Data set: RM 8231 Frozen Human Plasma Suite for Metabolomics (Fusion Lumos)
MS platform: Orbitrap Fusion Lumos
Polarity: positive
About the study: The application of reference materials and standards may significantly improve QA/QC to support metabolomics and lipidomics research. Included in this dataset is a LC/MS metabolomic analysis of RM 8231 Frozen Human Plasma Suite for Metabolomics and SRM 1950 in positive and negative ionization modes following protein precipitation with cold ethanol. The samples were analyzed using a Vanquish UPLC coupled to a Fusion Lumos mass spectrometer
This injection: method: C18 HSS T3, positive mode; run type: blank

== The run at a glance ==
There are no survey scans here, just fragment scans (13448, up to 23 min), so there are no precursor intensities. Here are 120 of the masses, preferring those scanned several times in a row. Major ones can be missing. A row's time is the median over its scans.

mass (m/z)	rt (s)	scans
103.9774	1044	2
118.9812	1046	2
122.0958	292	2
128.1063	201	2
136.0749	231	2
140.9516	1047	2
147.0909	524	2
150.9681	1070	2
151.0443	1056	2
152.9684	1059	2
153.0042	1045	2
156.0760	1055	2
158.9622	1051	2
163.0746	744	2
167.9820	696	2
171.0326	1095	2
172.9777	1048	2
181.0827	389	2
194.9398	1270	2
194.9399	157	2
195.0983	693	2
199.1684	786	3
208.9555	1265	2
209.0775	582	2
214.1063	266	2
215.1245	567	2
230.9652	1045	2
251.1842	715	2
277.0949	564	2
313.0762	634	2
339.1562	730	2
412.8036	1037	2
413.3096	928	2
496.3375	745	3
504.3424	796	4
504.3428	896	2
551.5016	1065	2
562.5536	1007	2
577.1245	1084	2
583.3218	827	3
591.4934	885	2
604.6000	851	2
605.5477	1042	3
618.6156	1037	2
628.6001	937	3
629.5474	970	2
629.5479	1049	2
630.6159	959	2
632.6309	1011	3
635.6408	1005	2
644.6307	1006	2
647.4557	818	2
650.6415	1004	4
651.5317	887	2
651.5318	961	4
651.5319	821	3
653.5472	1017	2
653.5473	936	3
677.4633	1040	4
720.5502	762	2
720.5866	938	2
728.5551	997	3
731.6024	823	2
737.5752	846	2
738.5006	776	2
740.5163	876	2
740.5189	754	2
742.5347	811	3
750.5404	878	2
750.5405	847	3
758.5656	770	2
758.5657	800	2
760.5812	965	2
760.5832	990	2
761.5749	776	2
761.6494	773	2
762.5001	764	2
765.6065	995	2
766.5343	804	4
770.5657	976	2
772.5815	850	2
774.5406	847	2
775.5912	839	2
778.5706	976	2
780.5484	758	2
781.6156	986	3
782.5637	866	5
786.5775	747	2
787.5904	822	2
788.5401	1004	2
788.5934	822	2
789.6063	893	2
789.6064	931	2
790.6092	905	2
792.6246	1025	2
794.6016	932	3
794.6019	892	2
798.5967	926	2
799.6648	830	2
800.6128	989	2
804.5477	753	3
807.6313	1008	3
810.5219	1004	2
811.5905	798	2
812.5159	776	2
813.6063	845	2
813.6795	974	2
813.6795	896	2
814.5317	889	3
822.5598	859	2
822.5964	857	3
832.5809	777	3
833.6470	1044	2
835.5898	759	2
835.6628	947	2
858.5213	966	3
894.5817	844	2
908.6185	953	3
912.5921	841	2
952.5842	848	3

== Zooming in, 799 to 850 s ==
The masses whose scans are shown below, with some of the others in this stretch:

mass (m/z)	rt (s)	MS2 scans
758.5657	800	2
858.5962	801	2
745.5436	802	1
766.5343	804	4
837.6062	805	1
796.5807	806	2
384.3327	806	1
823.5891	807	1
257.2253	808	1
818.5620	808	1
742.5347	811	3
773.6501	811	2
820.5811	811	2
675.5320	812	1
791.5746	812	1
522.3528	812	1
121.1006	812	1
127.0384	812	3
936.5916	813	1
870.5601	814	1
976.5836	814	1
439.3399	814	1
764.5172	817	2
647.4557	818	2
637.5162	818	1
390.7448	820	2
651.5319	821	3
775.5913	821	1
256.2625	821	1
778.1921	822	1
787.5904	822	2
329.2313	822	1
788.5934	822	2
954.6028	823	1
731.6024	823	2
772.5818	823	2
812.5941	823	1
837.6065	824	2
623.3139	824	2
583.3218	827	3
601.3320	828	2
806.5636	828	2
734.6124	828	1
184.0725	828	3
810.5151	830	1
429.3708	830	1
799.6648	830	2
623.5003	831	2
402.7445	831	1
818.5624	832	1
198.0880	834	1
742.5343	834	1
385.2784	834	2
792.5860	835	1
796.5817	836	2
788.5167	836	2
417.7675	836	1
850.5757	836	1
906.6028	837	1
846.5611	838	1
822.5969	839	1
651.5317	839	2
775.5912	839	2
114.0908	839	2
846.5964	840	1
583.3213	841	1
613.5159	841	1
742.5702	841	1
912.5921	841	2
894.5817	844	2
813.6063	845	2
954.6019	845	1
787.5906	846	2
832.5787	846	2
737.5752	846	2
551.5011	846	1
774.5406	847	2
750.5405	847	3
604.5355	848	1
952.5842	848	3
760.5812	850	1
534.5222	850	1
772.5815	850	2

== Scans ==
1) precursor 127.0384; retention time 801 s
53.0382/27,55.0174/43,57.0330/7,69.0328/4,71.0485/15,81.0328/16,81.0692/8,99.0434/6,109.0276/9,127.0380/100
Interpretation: Level 3: related to the [M+H]+ ion of 4-Hydroxy-2,5-Dimethylfuran-3(2h)-One, CC1=C(O)C(=O)C(C)O1, with -H2 (-2.0157 Da). Ion C6H7O3+, neutral C6H6O3. Treat the relationship as a lead only.
Fragment ions:
  53.0382 C4H5+
  55.0174 C3H3O+
  57.0330 C3H5O+
  69.0328 C4H5O+
  71.0485 C4H7O+
  81.0328 C5H5O+
  99.0434 C5H7O2+
  109.0276 C6H5O2+
  127.0380 C6H7O3+ precursor

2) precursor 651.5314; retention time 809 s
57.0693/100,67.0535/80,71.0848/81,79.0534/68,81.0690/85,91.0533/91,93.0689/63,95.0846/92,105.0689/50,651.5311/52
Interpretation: Best ion formula, uncertain: C43H71O4+.
Fragment ions:
  57.0693 C4H9+
  67.0535 C5H7+
  71.0848 C5H11+
  79.0534 C6H7+
  81.0690 C6H9+
  91.0533 C7H7+
  93.0689 C7H9+
  95.0846 C7H11+
  105.0689 C8H9+
  651.5311 C43H71O4+ precursor

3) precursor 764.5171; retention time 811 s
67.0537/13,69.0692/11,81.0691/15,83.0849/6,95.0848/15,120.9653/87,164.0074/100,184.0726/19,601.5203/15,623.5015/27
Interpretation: Composition C41H76NNaO8P+; not identified further. Class: Glycerophospholipids.
Fragment ions:
  67.0537 C5H7+
  69.0692 C5H9+
  81.0691 C6H9+
  83.0849 C6H11+
  95.0848 C7H11+
  164.0074 C2H8NNaO4P+
  623.5015 C37H70NO4P+•

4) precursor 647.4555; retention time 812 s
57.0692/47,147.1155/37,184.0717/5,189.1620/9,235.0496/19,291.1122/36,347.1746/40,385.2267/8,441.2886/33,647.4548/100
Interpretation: Ion C42H64O3P+, likely [M+H]+ of C42H63O3P; structure open.
Fragment ions:
  57.0692 C4H9+
  147.1155 C11H15+
  189.1620 C14H21+
  235.0496 C12H12O3P+
  291.1122 C16H20O3P+
  347.1746 C20H28O3P+
  647.4548 C42H64O3P+ precursor

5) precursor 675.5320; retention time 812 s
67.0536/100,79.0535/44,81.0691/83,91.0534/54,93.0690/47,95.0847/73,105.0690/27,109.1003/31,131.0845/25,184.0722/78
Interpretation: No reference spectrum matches. Tentative formulas, best first: C45H71O4+, score 0.57. Top candidate: [M+H]+ of C45H70O4. Assuming C45H71O4+: fragment formulas: 131.0845 C10H11+, 109.1003 C8H13+, 105.0690 C8H9+, 95.0847 C7H11+, 93.0690 C7H9+, 91.0534 C7H7+, 81.0691 C6H9+, 79.0535 C6H7+, 67.0536 C5H7+.

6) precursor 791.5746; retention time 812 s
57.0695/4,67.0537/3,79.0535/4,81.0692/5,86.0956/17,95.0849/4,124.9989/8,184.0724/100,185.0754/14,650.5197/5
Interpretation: Likely the lipid PC O-38:7 (C46H80NO7P, [M+H]+). The selected precursor is its M+1 isotope peak.

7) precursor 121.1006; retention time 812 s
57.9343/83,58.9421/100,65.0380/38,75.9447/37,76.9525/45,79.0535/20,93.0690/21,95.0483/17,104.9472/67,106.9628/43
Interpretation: Composition C9H13+; not identified further. Possibly formed in the source. Much of the strong signal is not assigned to this ion.

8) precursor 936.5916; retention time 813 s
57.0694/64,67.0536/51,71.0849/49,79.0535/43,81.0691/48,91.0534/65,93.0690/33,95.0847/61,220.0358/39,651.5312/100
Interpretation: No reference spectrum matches. No formula scored well. By mass alone: 95.0847 C7H11+, 93.0690 C7H9+, 91.0534 C7H7+, 81.0691 C6H9+, 79.0535 C6H7+, 71.0849 C5H11+, 67.0536 C5H7+, 57.0694 C4H9+. Often a marker: 91.0534 (benzyl or tropylium); isomers are possible.

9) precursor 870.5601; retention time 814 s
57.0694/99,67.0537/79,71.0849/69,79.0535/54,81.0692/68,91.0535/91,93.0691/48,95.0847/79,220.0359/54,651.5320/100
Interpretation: Tentatively the lipid PC 40:7;O (C48H82NO9P, [M+Na]+). Another ion of the same compound would help confirm this.
Fragment ions:
  57.0694 C4H9+
  67.0537 C5H7+
  71.0849 C5H11+
  79.0535 C6H7+
  81.0692 C6H9+
  91.0535 C7H7+
  93.0691 C7H9+
  95.0847 C7H11+

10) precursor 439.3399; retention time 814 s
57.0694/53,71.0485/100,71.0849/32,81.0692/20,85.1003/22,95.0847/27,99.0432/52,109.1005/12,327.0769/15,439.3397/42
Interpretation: Composition C26H47O5+; not identified further.
Fragment ions:
  57.0694 C4H9+
  71.0485 C4H7O+
  71.0849 C5H11+
  81.0692 C6H9+
  85.1003 C6H13+
  95.0847 C7H11+
  99.0432 C5H7O2+
  109.1005 C8H13+
  439.3397 C26H47O5+ precursor

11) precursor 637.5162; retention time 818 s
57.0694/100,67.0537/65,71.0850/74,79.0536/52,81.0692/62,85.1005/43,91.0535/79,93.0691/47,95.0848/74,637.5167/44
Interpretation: Best ion formula, uncertain: C42H69O4+.
Fragment ions:
  57.0694 C4H9+
  67.0537 C5H7+
  71.0850 C5H11+
  79.0536 C6H7+
  81.0692 C6H9+
  85.1005 C6H13+
  91.0535 C7H7+
  93.0691 C7H9+
  95.0848 C7H11+
  637.5167 C42H69O4+ precursor

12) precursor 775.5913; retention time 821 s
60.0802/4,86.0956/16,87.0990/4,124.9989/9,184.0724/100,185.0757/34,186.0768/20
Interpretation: Likely the lipid PC 34:2 (C42H80NO8P, [M+NH4]+). Another ion of the same compound would help confirm this.
Fragment ions:
  60.0802 C3H10N+
  86.0956 C5H12N+
  124.9989 C2H6O4P+
  184.0724 C5H15NO4P+

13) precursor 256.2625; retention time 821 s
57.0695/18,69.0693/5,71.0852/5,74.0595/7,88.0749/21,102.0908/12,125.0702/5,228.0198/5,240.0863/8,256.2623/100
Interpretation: [M+H]+ of C16H33NO; probably Palmitamide, CCCCCCCCCCCCCCCC(N)=O or a near isomer.
Fragment ions:
  57.0695 C4H9+
  69.0693 C5H9+
  71.0852 C5H11+
  74.0595 C3H8NO+
  88.0749 C4H10NO+
  102.0908 C5H12NO+
  256.2623 C16H34NO+ precursor
Possible structures for C16H33NO [M+H]+ (probability):
  Palmitamide, CCCCCCCCCCCCCCCC(N)=O (0.32)
  not listed (0.68)

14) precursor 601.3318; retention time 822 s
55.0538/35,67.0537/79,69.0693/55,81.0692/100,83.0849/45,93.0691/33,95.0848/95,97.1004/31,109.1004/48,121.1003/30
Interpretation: Likely the lipid LPI 18:0 (C27H53O12P, [M+H]+).
Fragment ions:
  55.0538 C4H7+
  67.0537 C5H7+
  69.0693 C5H9+
  81.0692 C6H9+
  83.0849 C6H11+
  93.0691 C7H9+
  95.0848 C7H11+
  97.1004 C7H13+
  109.1004 C8H13+
  121.1003 C9H13+

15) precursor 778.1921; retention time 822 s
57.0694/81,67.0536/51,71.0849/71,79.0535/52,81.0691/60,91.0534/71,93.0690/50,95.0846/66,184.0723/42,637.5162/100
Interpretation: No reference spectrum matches. No formula scored well. By mass alone: 95.0846 C7H11+, 93.0690 C7H9+, 91.0534 C7H7+, 81.0691 C6H9+, 79.0535 C6H7+, 71.0849 C5H11+, 67.0536 C5H7+, 57.0694 C4H9+. Often a marker: 91.0534 (benzyl or tropylium); isomers are possible.

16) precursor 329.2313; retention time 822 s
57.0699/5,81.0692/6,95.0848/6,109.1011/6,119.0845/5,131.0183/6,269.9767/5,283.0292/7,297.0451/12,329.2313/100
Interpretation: Best ion formula, uncertain: C18H33O5+. This spectrum alone may not be enough to confirm it.

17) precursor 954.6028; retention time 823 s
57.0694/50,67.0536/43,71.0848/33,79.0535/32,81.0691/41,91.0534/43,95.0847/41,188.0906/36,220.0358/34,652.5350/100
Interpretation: Tentatively CCC=CCC=CCC=CCC=CCC=CCC=CCCC(=O)OC(COC(=O)CCCCCCCCCCCCCCCCC)COP(=O)(O)OCCNCC1(O)OCC(O)C(O)C1O or a related isomer (C51H88NO13P, [M+H]+).
Fragment ions:
  57.0694 C4H9+
  67.0536 C5H7+
  71.0848 C5H11+
  79.0535 C6H7+
  81.0691 C6H9+
  91.0534 C7H7+
  95.0847 C7H11+
  188.0906 C8H14NO4+
  220.0358 C7H11NO5P+
Possible structures for C51H88NO13P [M+H]+ (probability):
  CCC=CCC=CCC=CCC=CCC=CCC=CCCC(=O)OC(COC(=O)CCCCCCCCCCCCCCCCC)COP(=O)(O)OCCNCC1(O)OCC(O)C(O)C1O (0.26)
  not listed (0.74)

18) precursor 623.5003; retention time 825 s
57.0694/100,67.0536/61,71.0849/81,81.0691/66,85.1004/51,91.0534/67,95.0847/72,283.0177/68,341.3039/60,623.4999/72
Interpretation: Best ion formula, uncertain: C41H67O4+.
Fragment ions:
  57.0694 C4H9+
  67.0536 C5H7+
  71.0849 C5H11+
  81.0691 C6H9+
  85.1004 C6H13+
  91.0534 C7H7+
  95.0847 C7H11+
  341.3039 C21H41O3+
  623.4999 C41H67O4+ precursor

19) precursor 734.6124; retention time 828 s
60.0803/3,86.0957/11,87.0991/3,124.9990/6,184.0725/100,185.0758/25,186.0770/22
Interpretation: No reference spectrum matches. Tentative formulas, best first: C40H85N3O6P+, score 0.22. By mass alone: 86.0957 C5H12N+.

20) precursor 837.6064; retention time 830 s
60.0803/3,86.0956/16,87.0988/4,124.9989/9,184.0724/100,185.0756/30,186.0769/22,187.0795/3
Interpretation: Best ion formula, uncertain: C47H86N2O8P+.
Fragment ions:
  86.0956 C5H12N+
  124.9989 C2H6O4P+
  184.0724 C5H15NO4P+

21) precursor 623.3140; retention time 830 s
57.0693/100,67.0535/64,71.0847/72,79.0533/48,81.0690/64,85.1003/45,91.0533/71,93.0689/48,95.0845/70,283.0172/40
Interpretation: Elutes with scan 14, and together they fit one molecule, C27H53O12P, as [M+H]+ there and [M+Na]+ here. Likely the lipid LPI 18:0 (C27H53O12P, [M+Na]+).
Fragment ions:
  57.0693 C4H9+
  67.0535 C5H7+
  71.0847 C5H11+
  79.0533 C6H7+
  81.0690 C6H9+
  85.1003 C6H13+
  91.0533 C7H7+
  93.0689 C7H9+
  95.0845 C7H11+
  283.0172 C6H13NaO9P+

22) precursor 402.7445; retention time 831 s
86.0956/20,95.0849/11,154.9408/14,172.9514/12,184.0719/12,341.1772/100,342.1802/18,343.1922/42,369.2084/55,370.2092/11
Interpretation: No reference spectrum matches. No formula scored well. By mass alone: 95.0849 C7H11+, 86.0956 C5H12N+.

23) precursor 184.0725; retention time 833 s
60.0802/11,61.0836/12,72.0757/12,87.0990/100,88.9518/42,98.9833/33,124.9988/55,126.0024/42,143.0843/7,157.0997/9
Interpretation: Composition C5H15NO4P+; not identified further. Possibly formed in the source. Much of the strong signal is not assigned to this ion.

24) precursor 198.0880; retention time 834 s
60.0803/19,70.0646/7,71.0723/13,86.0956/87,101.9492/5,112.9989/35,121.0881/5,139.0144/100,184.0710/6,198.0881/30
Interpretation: Composition C6H17NO4P+; not identified further.
Fragment ions:
  60.0803 C3H10N+
  70.0646 C4H8N+
  86.0956 C5H12N+
  112.9989 CH6O4P+
  139.0144 C3H8O4P+
  184.0710 C5H15NO4P+
  198.0881 C6H17NO4P+ precursor

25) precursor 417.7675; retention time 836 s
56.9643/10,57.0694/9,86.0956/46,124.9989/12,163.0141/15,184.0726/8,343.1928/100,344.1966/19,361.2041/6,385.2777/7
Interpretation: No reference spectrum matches. No formula scored well. By mass alone: 86.0956 C5H12N+, 57.0694 C4H9+.

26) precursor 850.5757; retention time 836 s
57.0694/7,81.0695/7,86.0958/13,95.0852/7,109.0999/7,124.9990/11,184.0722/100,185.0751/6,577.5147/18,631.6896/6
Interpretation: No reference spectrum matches. No formula scored well. By mass alone: 109.0999 C8H13+, 95.0852 C7H11+, 86.0958 C5H12N+, 81.0695 C6H9+, 57.0694 C4H9+.

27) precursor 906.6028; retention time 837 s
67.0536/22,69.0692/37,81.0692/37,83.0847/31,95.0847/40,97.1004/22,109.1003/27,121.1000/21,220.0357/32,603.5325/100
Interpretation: [M+H]+ of C47H88NO13P; probably CCCCCC=CCC=CCCCCCCCC(=O)OC(COC(=O)CCCCCCCCCCCCCCCCC)COP(=O)(O)OCCNCC1(O)OCC(O)C(O)C1O or a near isomer.
Fragment ions:
  67.0536 C5H7+
  69.0692 C5H9+
  81.0692 C6H9+
  83.0847 C6H11+
  95.0847 C7H11+
  97.1004 C7H13+
  109.1003 C8H13+
  121.1000 C9H13+
  220.0357 C7H11NO5P+
  603.5325 C39H71O4+

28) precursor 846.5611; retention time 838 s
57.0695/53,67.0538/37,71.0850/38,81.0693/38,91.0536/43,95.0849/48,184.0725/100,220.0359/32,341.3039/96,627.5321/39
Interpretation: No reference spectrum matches. No formula scored well. By mass alone: 95.0849 C7H11+, 91.0536 C7H7+, 81.0693 C6H9+, 71.0850 C5H11+, 67.0538 C5H7+, 57.0695 C4H9+. Often a marker: 91.0536 (benzyl or tropylium); isomers are possible.

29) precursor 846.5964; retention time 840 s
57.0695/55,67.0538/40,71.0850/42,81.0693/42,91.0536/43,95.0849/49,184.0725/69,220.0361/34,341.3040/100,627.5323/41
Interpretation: Best ion formula, uncertain: C49H85NO8P+.
Fragment ions:
  57.0695 C4H9+
  67.0538 C5H7+
  71.0850 C5H11+
  81.0693 C6H9+
  91.0536 C7H7+
  95.0849 C7H11+
  184.0725 C5H15NO4P+
  220.0361 C7H11NO5P+
  341.3040 C24H39N+•

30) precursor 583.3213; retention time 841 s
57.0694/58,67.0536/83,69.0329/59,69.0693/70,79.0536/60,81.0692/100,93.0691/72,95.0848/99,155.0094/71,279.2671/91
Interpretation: Likely the lipid LPI 18:0 (C27H53O12P, [M+H-H2O]+). A better scan would help confirm this.
Fragment ions:
  57.0694 C4H9+
  67.0536 C5H7+
  69.0329 C4H5O+
  69.0693 C5H9+
  79.0536 C6H7+
  81.0692 C6H9+
  93.0691 C7H9+
  95.0848 C7H11+
  155.0094 C3H8O5P+
  279.2671 C19H35O+

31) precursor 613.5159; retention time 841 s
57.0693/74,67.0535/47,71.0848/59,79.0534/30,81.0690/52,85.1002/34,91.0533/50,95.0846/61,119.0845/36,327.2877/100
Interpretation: Best ion formula, uncertain: C40H69O4+.
Fragment ions:
  57.0693 C4H9+
  67.0535 C5H7+
  71.0848 C5H11+
  79.0534 C6H7+
  81.0690 C6H9+
  85.1002 C6H13+
  91.0533 C7H7+
  95.0846 C7H11+
  119.0845 C9H11+
  327.2877 C20H39O3+

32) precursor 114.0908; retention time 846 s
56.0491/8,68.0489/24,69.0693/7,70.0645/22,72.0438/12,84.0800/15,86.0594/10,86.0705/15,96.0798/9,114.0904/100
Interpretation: Ion C6H12NO+, likely [M+H]+ of C6H11NO; structure open.
Fragment ions:
  56.0491 C3H6N+
  68.0489 C4H6N+
  69.0693 C5H9+
  70.0645 C4H8N+
  72.0438 C3H6NO+
  84.0800 C5H10N+
  86.0594 C4H8NO+
  96.0798 C6H10N+
  114.0904 C6H12NO+ precursor
Possible structures for C6H11NO [M+H]+ (probability):
  Caprolactam, OC1=NCCCCC1 (0.33)
  2-imino-4-methylpentanal, CC(C)CC(=N)C=O (0.05)
  2-iminohexanal, CCCCC(=N)C=O (0.05)
  not listed (0.57)

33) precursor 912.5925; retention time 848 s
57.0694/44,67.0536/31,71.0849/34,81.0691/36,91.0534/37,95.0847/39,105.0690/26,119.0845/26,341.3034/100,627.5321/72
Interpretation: Best ion formula, uncertain: C49H87NO12P+.
Fragment ions:
  57.0694 C4H9+
  67.0536 C5H7+
  71.0849 C5H11+
  81.0691 C6H9+
  91.0534 C7H7+
  95.0847 C7H11+
  105.0690 C8H9+
  119.0845 C9H11+
  341.3034 C21H41O3+
  627.5321 C41H71O4+
Possible structures for C49H88NO13P [M+H-H2O]+ (probability):
  CCCCCC=CCC=CCC=CCC=CCCCC(=O)OC(COC(=O)CCCCCCCCCCCCCCCCC)COP(=O)(O)OCCNCC1(O)OCC(O)C(O)C1O (0.29)
  not listed (0.71)

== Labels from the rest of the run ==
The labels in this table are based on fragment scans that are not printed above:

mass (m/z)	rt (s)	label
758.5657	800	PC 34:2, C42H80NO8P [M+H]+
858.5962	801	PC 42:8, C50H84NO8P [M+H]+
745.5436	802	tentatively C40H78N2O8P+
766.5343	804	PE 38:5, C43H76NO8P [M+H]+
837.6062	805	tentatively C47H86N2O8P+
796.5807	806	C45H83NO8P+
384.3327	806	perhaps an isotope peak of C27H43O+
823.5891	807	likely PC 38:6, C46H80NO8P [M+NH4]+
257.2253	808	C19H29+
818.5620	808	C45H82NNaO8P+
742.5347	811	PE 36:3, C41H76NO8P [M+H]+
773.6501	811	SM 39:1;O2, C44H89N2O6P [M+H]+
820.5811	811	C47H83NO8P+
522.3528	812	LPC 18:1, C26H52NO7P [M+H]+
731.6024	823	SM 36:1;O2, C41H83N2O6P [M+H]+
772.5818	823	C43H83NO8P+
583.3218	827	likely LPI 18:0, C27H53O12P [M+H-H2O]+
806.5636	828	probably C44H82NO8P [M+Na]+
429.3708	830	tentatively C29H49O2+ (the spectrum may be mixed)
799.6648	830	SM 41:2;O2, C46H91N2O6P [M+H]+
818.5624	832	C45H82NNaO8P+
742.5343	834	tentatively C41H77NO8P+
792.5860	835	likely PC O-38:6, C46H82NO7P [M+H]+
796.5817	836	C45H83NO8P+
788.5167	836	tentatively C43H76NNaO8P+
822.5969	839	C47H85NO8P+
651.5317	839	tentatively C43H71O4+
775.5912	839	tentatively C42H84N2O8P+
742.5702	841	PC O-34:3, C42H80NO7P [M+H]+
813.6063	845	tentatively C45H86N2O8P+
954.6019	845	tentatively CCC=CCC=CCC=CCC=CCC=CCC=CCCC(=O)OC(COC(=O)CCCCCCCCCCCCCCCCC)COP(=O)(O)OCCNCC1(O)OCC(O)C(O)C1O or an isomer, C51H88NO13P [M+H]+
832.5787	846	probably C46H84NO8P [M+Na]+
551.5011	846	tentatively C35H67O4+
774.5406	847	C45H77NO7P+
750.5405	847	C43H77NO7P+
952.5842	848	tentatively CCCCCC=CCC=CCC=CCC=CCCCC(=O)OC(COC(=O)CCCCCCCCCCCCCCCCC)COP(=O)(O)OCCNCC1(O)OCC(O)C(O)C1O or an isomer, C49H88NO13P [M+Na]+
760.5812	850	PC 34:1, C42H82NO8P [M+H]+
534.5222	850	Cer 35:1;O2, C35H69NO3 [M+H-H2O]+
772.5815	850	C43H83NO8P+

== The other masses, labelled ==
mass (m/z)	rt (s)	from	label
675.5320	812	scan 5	unknown
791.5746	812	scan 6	perhaps an isotope peak of C46H81NO7P+
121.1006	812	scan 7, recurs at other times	probably C9H13+ (the spectrum may be mixed) (perhaps background, or a peak's tail)
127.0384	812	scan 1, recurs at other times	probably C6H6O3 [M+H]+ (perhaps background, or a peak's tail)
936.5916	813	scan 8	unknown
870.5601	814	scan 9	tentatively PC 40:7;O, C48H82NO9P [M+Na]+
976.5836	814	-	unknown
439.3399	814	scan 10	C26H47O5+
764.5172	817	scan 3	C41H76NNaO8P+
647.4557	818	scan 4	probably C42H63O3P [M+H]+
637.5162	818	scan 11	tentatively C42H69O4+
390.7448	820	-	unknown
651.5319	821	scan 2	tentatively C43H71O4+
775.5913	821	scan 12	likely PC 34:2, C42H80NO8P [M+NH4]+
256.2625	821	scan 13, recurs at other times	likely Palmitamide or an isomer, C16H33NO [M+H]+, usually a lab contaminant (perhaps background, or a peak's tail)
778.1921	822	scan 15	unknown
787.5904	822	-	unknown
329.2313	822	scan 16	tentatively C18H33O5+
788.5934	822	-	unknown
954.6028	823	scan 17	tentatively CCC=CCC=CCC=CCC=CCC=CCC=CCCC(=O)OC(COC(=O)CCCCCCCCCCCCCCCCC)COP(=O)(O)OCCNCC1(O)OCC(O)C(O)C1O or an isomer, C51H88NO13P [M+H]+
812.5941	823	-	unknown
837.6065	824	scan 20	tentatively C47H86N2O8P+
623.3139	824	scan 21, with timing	probably [M+Na]+ of the molecule that gives 601.3320 (likely LPI 18:0)
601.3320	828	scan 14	likely LPI 18:0, C27H53O12P [M+H]+
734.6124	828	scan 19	unknown
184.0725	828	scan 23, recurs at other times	probably C5H15NO4P+ (the spectrum may be mixed) (perhaps background, or a peak's tail)
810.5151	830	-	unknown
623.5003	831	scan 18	tentatively C41H67O4+
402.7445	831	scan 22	unknown
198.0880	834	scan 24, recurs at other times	C6H17NO4P+ (perhaps background, or a peak's tail)
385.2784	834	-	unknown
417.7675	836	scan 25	unknown
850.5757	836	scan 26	unknown
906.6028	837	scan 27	likely CCCCCC=CCC=CCCCCCCCC(=O)OC(COC(=O)CCCCCCCCCCCCCCCCC)COP(=O)(O)OCCNCC1(O)OCC(O)C(O)C1O or an isomer, C47H88NO13P [M+H]+
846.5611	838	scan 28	unknown
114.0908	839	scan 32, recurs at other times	probably C6H11NO [M+H]+ (perhaps background, or a peak's tail)
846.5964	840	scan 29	tentatively C49H85NO8P+
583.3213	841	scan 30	likely LPI 18:0, C27H53O12P [M+H-H2O]+
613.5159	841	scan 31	tentatively C40H69O4+
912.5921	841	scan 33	tentatively C49H87NO12P+
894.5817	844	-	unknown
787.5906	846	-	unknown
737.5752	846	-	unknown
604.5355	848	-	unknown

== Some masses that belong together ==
- At 828 s, 2 masses probably come from one molecule, likely LPI 18:0 (C27H53O12P): 601.3320 [M+H]+ and 623.3139 [M+Na]+.